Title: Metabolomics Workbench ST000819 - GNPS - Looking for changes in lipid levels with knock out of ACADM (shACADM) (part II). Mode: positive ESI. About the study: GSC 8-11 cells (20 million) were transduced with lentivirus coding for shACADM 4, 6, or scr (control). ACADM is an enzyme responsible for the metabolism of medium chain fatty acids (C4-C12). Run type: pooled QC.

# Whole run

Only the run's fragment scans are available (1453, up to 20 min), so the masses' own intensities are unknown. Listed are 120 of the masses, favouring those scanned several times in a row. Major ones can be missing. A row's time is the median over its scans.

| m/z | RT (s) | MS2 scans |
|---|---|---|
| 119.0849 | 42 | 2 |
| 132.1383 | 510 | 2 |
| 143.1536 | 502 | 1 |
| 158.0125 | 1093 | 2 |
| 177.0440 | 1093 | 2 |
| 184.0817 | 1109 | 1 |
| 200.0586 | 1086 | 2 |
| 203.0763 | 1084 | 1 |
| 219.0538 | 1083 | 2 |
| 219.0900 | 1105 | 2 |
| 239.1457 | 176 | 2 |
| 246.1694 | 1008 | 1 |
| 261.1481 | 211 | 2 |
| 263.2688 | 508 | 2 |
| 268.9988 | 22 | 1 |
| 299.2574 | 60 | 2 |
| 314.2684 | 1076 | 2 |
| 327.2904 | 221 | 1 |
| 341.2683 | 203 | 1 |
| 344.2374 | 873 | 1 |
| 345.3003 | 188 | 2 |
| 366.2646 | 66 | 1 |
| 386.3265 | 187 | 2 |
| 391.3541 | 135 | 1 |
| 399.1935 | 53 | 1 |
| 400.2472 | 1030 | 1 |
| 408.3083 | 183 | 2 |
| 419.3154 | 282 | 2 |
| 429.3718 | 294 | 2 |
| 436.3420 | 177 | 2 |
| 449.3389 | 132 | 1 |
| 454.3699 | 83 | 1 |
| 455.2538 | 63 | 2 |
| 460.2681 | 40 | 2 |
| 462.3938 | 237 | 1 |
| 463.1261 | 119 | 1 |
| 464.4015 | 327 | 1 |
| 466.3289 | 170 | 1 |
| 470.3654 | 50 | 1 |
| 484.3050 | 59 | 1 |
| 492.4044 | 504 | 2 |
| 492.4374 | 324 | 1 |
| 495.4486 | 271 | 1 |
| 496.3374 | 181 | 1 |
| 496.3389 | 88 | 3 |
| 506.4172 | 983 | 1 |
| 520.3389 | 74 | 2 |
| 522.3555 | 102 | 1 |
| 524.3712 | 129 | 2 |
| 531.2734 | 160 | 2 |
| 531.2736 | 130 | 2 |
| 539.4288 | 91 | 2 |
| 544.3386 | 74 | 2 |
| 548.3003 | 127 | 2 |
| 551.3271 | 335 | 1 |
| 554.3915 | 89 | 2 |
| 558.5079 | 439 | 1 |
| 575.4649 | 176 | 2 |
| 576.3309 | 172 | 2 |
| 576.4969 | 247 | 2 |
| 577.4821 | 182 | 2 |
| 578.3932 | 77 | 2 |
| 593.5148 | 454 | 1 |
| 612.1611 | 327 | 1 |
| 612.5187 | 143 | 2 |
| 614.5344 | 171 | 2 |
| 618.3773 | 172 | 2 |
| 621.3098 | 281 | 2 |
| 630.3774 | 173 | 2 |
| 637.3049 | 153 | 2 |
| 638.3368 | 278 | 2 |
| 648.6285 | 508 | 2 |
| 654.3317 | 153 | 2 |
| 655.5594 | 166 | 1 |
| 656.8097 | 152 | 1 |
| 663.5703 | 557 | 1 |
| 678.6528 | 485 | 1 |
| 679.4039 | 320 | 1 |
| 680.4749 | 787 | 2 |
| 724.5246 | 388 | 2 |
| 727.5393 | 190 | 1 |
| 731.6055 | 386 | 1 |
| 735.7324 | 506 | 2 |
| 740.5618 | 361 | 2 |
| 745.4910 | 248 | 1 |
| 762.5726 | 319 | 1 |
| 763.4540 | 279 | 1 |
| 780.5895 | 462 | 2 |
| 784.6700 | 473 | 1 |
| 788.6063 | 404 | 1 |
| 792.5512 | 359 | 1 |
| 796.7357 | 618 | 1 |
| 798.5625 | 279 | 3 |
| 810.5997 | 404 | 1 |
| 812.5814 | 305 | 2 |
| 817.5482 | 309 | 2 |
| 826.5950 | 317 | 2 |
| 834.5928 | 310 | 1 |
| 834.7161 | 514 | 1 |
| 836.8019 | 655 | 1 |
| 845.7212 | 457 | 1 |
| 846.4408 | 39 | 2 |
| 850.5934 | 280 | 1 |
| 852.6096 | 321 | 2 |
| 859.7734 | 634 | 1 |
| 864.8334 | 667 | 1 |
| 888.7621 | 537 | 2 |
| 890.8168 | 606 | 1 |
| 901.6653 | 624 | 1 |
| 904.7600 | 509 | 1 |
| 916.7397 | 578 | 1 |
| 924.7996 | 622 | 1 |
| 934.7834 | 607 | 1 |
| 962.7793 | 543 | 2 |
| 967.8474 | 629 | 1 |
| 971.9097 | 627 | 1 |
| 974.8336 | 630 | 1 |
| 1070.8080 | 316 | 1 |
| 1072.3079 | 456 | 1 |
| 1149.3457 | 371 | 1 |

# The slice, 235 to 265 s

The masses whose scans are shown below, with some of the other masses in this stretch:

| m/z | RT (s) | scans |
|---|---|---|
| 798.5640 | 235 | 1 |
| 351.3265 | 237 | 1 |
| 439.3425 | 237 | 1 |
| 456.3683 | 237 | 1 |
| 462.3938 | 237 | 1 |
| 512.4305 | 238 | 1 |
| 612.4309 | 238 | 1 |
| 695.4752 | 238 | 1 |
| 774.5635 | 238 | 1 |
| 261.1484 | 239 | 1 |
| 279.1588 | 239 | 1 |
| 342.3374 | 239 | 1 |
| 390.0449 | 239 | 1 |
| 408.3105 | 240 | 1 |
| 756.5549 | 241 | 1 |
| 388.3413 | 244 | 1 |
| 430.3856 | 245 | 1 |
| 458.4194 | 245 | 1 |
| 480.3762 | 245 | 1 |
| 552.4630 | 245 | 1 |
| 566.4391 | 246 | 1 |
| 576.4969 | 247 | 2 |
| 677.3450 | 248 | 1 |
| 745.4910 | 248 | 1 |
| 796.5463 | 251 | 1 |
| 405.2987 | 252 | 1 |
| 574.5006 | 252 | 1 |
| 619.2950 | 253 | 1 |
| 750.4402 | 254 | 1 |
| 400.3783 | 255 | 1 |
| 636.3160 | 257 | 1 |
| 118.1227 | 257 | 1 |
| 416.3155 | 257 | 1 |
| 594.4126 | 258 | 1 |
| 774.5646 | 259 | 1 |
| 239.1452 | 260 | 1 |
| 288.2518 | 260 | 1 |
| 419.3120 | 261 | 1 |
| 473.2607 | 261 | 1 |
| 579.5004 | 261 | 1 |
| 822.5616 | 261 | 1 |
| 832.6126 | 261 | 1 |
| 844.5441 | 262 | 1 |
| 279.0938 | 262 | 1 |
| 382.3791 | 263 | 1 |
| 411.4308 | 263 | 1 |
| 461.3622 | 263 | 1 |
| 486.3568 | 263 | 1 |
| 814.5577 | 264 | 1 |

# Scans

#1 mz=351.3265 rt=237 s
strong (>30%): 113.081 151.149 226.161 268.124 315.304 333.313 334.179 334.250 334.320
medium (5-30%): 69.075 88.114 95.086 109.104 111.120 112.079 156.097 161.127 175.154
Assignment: Losses from the precursor: 2 H2O to 315.304. Low-mass fragments fit 151.149 C11H19+, 95.086 C7H11+. Formula: undetermined. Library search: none.

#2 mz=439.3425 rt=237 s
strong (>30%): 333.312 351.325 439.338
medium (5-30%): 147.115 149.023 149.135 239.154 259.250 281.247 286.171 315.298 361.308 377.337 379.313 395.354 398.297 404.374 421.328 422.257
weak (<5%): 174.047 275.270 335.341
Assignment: Losses from the precursor: CO2 to 395.354. Formula: undetermined. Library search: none.

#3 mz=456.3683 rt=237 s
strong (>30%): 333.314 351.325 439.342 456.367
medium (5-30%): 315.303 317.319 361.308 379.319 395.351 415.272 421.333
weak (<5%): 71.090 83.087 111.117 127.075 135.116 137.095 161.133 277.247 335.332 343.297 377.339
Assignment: Likely formula C26H46O5 ([M+NH4]+, ion C26H50NO5+). (p = 0.99). Likely class: Fatty Acyls.
Peak assignments:
  m/z 315.303 C23H39+
  m/z 317.319 C23H41+
  m/z 333.314 C23H41O+
  m/z 335.332 C23H43O+
  m/z 351.325 C23H43O2+
  m/z 379.319 C24H43O3+
  m/z 395.351 C25H47O3+
  m/z 421.333 C26H45O4+
  m/z 439.342 C26H47O5+
  m/z 456.367 precursor
Chance of each structure for C26H46O5 [M+NH4]+:
  46% CCCCCCCCCCCCCCCCCC=C1CC(CO)(COC(C)=O)OC1=O
  54% other

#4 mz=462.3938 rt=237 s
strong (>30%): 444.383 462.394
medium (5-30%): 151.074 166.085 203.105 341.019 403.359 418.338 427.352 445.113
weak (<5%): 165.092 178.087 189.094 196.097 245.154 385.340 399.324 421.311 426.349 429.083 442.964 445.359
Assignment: Losses from the precursor: H2O to 444.383. Candidate ion formulas, none certain: C29H52NO3+ 0.89. Top candidate: [M+H]+ of C29H51NO3. Under C29H52NO3+: peaks explained: 444.383 C29H50NO2+, 403.359 C27H47O2+, 178.087 C10H12NO2+. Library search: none.

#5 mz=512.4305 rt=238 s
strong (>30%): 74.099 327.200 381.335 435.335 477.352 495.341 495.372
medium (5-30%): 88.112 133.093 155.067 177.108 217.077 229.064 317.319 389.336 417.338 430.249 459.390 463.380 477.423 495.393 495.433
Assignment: Ion formula probably C30H58NO5+. The call may need more than this one scan.

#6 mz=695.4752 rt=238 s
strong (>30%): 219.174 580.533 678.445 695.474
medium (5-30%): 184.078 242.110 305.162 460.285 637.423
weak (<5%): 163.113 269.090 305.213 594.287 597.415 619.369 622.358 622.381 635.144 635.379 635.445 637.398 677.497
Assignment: Ion formula probably C40H63N4O6+. (p = 0.67).
Peak assignments:
  m/z 219.174 C15H23O+
  m/z 242.110 C19H14+•
  m/z 460.285 C30H38NO3+
  m/z 635.445 C39H59N2O5+
  m/z 637.423 C38H57N2O6+
  m/z 678.445 C40H60N3O6+
  m/z 695.474 precursor

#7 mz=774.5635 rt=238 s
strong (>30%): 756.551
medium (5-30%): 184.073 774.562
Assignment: Probably PC 34:2;O, C42H80NO9P, as [M+H]+. (p = 0.75).
Peak assignments:
  m/z 184.073 C5H15NO4P+
  m/z 756.551 C42H79NO8P+
  m/z 774.562 precursor

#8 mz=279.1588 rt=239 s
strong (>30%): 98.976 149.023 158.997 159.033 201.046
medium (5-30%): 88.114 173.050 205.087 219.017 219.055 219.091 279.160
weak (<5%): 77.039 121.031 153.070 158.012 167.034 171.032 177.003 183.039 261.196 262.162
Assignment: Reads as calcium adduct ion (CaC10H27N2O4+). (p = 0.73)

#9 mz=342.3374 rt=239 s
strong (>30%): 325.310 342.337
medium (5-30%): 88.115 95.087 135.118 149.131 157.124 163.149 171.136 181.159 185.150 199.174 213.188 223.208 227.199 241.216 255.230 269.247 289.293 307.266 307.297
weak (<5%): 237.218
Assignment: Losses from the precursor: NH3 to 325.310. Candidate ion formulas, none certain: C21H44NO2+ 0.77. Top candidate: [M+H]+ of C21H43NO2. Under C21H44NO2+: fragments: 325.310 C21H41O2+, 269.247 C17H33O2+, 241.216 C15H29O2+, 227.199 C14H27O2+, 181.159 C12H21O+, 163.149 C12H19+. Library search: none.

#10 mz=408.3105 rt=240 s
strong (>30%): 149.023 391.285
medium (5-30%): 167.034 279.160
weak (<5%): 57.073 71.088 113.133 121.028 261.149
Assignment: Likely formula C24H38O4 ([M+NH4]+, ion C24H42NO4+). (p = 0.87). Likely class: Benzene and substituted derivatives.
Peak assignments:
  m/z 149.023 C8H5O3+
  m/z 167.034 C8H7O4+
  m/z 279.160 C16H23O4+
  m/z 391.285 C24H39O4+

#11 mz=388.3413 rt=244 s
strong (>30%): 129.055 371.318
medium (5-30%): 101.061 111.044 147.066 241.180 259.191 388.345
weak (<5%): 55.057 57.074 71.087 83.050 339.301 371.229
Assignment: Composition C22H46NO4+; not identified further. (p = 1.00). Likely class: Fatty Acyls.
Peak assignments:
  m/z 101.061 C5H9O2+
  m/z 111.044 C6H7O2+
  m/z 129.055 C6H9O3+
  m/z 147.066 C6H11O4+
  m/z 259.191 C14H27O4+
  m/z 388.345 precursor

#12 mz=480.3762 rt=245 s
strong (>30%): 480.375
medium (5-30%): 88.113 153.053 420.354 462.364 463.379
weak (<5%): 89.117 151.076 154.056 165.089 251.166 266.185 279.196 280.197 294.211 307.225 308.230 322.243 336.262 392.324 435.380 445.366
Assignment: Losses from the precursor: C2H4O2 to 420.354. Formula: undetermined. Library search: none.

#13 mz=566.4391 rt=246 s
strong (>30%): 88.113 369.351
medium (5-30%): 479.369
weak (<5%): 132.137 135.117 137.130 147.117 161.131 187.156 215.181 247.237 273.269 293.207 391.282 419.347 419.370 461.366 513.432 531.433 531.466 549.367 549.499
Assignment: Ion formula probably C33H60NO6+. (p = 0.89). Likely class: Steroids and steroid derivatives.
Peak assignments:
  m/z 369.351 C27H45+

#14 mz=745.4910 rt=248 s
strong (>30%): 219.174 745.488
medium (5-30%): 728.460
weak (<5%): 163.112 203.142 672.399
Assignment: Tentatively CC(C)(C)c1cc(Cn2c(=O)n(Cc3cc(C(C)(C)C)c(O)c(C(C)(C)C)c3)c(=O)n(Cc3cc(C(C)(C)C)c(O)c(C(C)(C)C)c3)c2=O)ccc1O (C44H61N3O6, [M+NH4]+). (p = 0.67). Likely class: Benzene and substituted derivatives.
Peak assignments:
  m/z 163.112 C11H15O+
  m/z 219.174 C15H23O+
  m/z 728.460 C44H62N3O6+
  m/z 745.488 precursor
Chance of each structure for C44H61N3O6 [M+NH4]+:
  67% CC(C)(C)c1cc(Cn2c(=O)n(Cc3cc(C(C)(C)C)c(O)c(C(C)(C)C)c3)c(=O)n(Cc3cc(C(C)(C)C)c(O)c(C(C)(C)C)c3)c2=O)ccc1O
  33% other

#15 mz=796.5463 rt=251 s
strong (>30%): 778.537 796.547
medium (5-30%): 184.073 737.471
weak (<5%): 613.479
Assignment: Ion formula probably C44H79NO9P+. (p = 0.58).
Peak assignments:
  m/z 184.073 C5H15NO4P+
  m/z 613.479 C32H70O8P+
  m/z 737.471 C41H70O9P+
  m/z 778.537 C44H77NO8P+
  m/z 796.547 precursor

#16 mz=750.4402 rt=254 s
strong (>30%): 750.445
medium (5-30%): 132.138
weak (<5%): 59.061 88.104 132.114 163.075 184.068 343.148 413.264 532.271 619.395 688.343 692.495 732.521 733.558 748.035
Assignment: Low-mass fragments fit 132.138 C7H18NO+, 132.114 C5H14N3O+. Formula: undetermined. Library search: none.

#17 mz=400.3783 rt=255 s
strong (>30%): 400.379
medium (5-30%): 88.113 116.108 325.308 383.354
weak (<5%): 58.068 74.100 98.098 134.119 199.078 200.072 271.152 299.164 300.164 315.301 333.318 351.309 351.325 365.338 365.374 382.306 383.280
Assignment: Likely formula C24H49NO3 ([M+H]+, ion C24H50NO3+).

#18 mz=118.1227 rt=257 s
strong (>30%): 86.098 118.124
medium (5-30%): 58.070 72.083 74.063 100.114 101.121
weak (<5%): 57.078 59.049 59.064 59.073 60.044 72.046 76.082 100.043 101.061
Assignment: Ion formula probably C6H16NO+. Another ion of the same compound would help confirm this.

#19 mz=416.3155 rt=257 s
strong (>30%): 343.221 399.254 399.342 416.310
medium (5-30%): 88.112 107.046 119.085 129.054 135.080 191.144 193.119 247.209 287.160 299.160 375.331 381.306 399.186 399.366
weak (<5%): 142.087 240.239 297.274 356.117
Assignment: Low-mass fragments fit 142.087 C7H12NO2+, 119.085 C9H11+, 88.112 C5H14N+. Formula: undetermined. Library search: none.

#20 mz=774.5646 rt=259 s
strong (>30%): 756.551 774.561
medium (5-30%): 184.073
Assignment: Probably PC 34:2;O, C42H80NO9P, as [M+H]+. (p = 0.75).
Peak assignments:
  m/z 184.073 C5H15NO4P+
  m/z 756.551 C42H79NO8P+
  m/z 774.561 precursor

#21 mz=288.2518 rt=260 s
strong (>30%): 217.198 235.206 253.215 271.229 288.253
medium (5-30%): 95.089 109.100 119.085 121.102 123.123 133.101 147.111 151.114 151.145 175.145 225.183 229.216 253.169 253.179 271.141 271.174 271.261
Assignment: Losses from the precursor: H2O + NH3 to 253.215. Formula: undetermined. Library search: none.

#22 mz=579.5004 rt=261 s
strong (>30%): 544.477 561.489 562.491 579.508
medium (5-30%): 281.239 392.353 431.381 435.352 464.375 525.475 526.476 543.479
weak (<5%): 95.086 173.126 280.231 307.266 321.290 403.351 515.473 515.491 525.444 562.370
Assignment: Losses from the precursor: H2O to 561.489, 2 H2O to 543.479. Formula: undetermined. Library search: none.

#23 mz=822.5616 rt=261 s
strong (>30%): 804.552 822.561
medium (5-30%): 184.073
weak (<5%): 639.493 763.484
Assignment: Probably PC 38:6;O, C46H80NO9P, as [M+H]+. (p = 0.83).
Peak assignments:
  m/z 184.073 C5H15NO4P+
  m/z 804.552 C46H79NO8P+
  m/z 822.561 precursor

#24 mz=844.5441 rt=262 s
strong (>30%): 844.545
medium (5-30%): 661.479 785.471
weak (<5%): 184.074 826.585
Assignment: Comes out with scan 23, and the two masses fit one molecule, C46H80NO9P, as [M+H]+ there and [M+Na]+ here. Probably PC 38:6;O, C46H80NO9P, as [M+Na]+. (p = 0.79).
Peak assignments:
  m/z 785.471 C43H71NaO9P+
  m/z 844.545 precursor

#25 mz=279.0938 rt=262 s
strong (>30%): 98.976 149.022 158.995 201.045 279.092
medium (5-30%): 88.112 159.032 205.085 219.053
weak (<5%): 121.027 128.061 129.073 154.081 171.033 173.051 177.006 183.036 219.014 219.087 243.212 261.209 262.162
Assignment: Composition C18H16OP+; not identified further. Much of the strong signal is not assigned to this ion.

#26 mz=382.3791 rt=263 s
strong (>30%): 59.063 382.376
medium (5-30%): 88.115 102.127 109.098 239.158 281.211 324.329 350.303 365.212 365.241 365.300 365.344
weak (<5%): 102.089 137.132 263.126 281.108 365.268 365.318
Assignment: Low-mass fragments fit 137.132 C10H17+, 102.127 C6H16N+. Formula: undetermined. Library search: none.

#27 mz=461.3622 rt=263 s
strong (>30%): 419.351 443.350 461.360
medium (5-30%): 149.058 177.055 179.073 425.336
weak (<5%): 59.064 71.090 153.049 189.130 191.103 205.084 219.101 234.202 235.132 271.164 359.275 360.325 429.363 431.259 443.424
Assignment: Losses from the precursor: C2H2O to 419.351. Candidate ion formulas, none certain: C29H49O4+ 0.94. Under C29H49O4+: peaks explained: 443.350 C29H47O3+, 419.351 C27H47O3+, 219.101 C13H15O3+, 177.055 C10H9O3+. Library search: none.

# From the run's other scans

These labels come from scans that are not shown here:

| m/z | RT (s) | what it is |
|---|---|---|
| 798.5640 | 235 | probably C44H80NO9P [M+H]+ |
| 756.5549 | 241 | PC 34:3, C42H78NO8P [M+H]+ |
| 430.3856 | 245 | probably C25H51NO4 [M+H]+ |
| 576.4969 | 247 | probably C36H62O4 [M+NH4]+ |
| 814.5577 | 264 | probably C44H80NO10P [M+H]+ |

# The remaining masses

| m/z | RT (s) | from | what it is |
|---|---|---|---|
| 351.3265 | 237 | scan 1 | not assigned |
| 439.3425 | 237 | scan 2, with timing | probably [M+H]+ of the molecule that gives 456.3683 (C26H46O5) |
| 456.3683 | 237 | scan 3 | probably C26H46O5 [M+NH4]+ |
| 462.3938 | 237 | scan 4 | not assigned |
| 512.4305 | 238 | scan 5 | tentatively C30H58NO5+ |
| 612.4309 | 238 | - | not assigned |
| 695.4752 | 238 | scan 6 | tentatively C40H63N4O6+ |
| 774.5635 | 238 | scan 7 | likely PC 34:2;O, C42H80NO9P [M+H]+ |
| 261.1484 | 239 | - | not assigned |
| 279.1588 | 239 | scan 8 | probably a calcium adduct ion |
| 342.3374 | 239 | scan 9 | not assigned |
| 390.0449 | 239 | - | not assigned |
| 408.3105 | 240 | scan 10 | probably C24H38O4 [M+NH4]+ |
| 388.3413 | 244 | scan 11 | C22H46NO4+ |
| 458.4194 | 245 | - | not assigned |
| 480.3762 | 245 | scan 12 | not assigned |
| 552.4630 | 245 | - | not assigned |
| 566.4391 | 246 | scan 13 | tentatively C33H60NO6+ |
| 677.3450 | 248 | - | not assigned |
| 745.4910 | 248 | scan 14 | tentatively CC(C)(C)c1cc(Cn2c(=O)n(Cc3cc(C(C)(C)C)c(O)c(C(C)(C)C)c3)c(=O)n(Cc3cc(C(C)(C)C)c(O)c(C(C)(C)C)c3)c2=O)ccc1O, C44H61N3O6 [M+NH4]+, usually a lab contaminant |
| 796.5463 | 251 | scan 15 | tentatively C44H79NO9P+ |
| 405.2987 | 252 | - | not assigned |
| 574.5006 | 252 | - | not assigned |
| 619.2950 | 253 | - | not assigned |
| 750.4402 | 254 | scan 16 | not assigned |
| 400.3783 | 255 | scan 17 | probably C24H49NO3 [M+H]+ |
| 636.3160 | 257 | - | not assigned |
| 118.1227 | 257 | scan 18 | tentatively C6H16NO+ |
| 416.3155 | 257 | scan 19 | not assigned |
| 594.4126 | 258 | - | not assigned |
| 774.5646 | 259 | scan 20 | likely PC 34:2;O, C42H80NO9P [M+H]+ |
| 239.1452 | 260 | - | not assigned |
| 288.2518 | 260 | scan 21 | not assigned |
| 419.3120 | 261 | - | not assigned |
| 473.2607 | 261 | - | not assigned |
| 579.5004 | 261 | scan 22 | not assigned |
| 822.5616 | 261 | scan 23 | likely PC 38:6;O, C46H80NO9P [M+H]+ |
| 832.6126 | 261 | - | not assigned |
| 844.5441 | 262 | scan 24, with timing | probably [M+Na]+ of the molecule that gives 822.5616 (likely PC 38:6;O) |
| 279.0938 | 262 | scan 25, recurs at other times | probably C18H16OP+ (the spectrum may be mixed) (perhaps background, or a peak's tail) |
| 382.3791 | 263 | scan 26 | not assigned |
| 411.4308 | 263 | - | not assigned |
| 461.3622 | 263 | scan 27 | not assigned |
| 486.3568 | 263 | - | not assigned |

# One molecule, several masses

- At 237 s, 2 masses probably come from one molecule, C26H46O5: 456.3683 [M+NH4]+ and 439.3425 [M+H]+.
- At 261 s, 2 masses probably come from one molecule, likely PC 38:6;O (C46H80NO9P): 822.5616 [M+H]+ and 844.5441 [M+Na]+.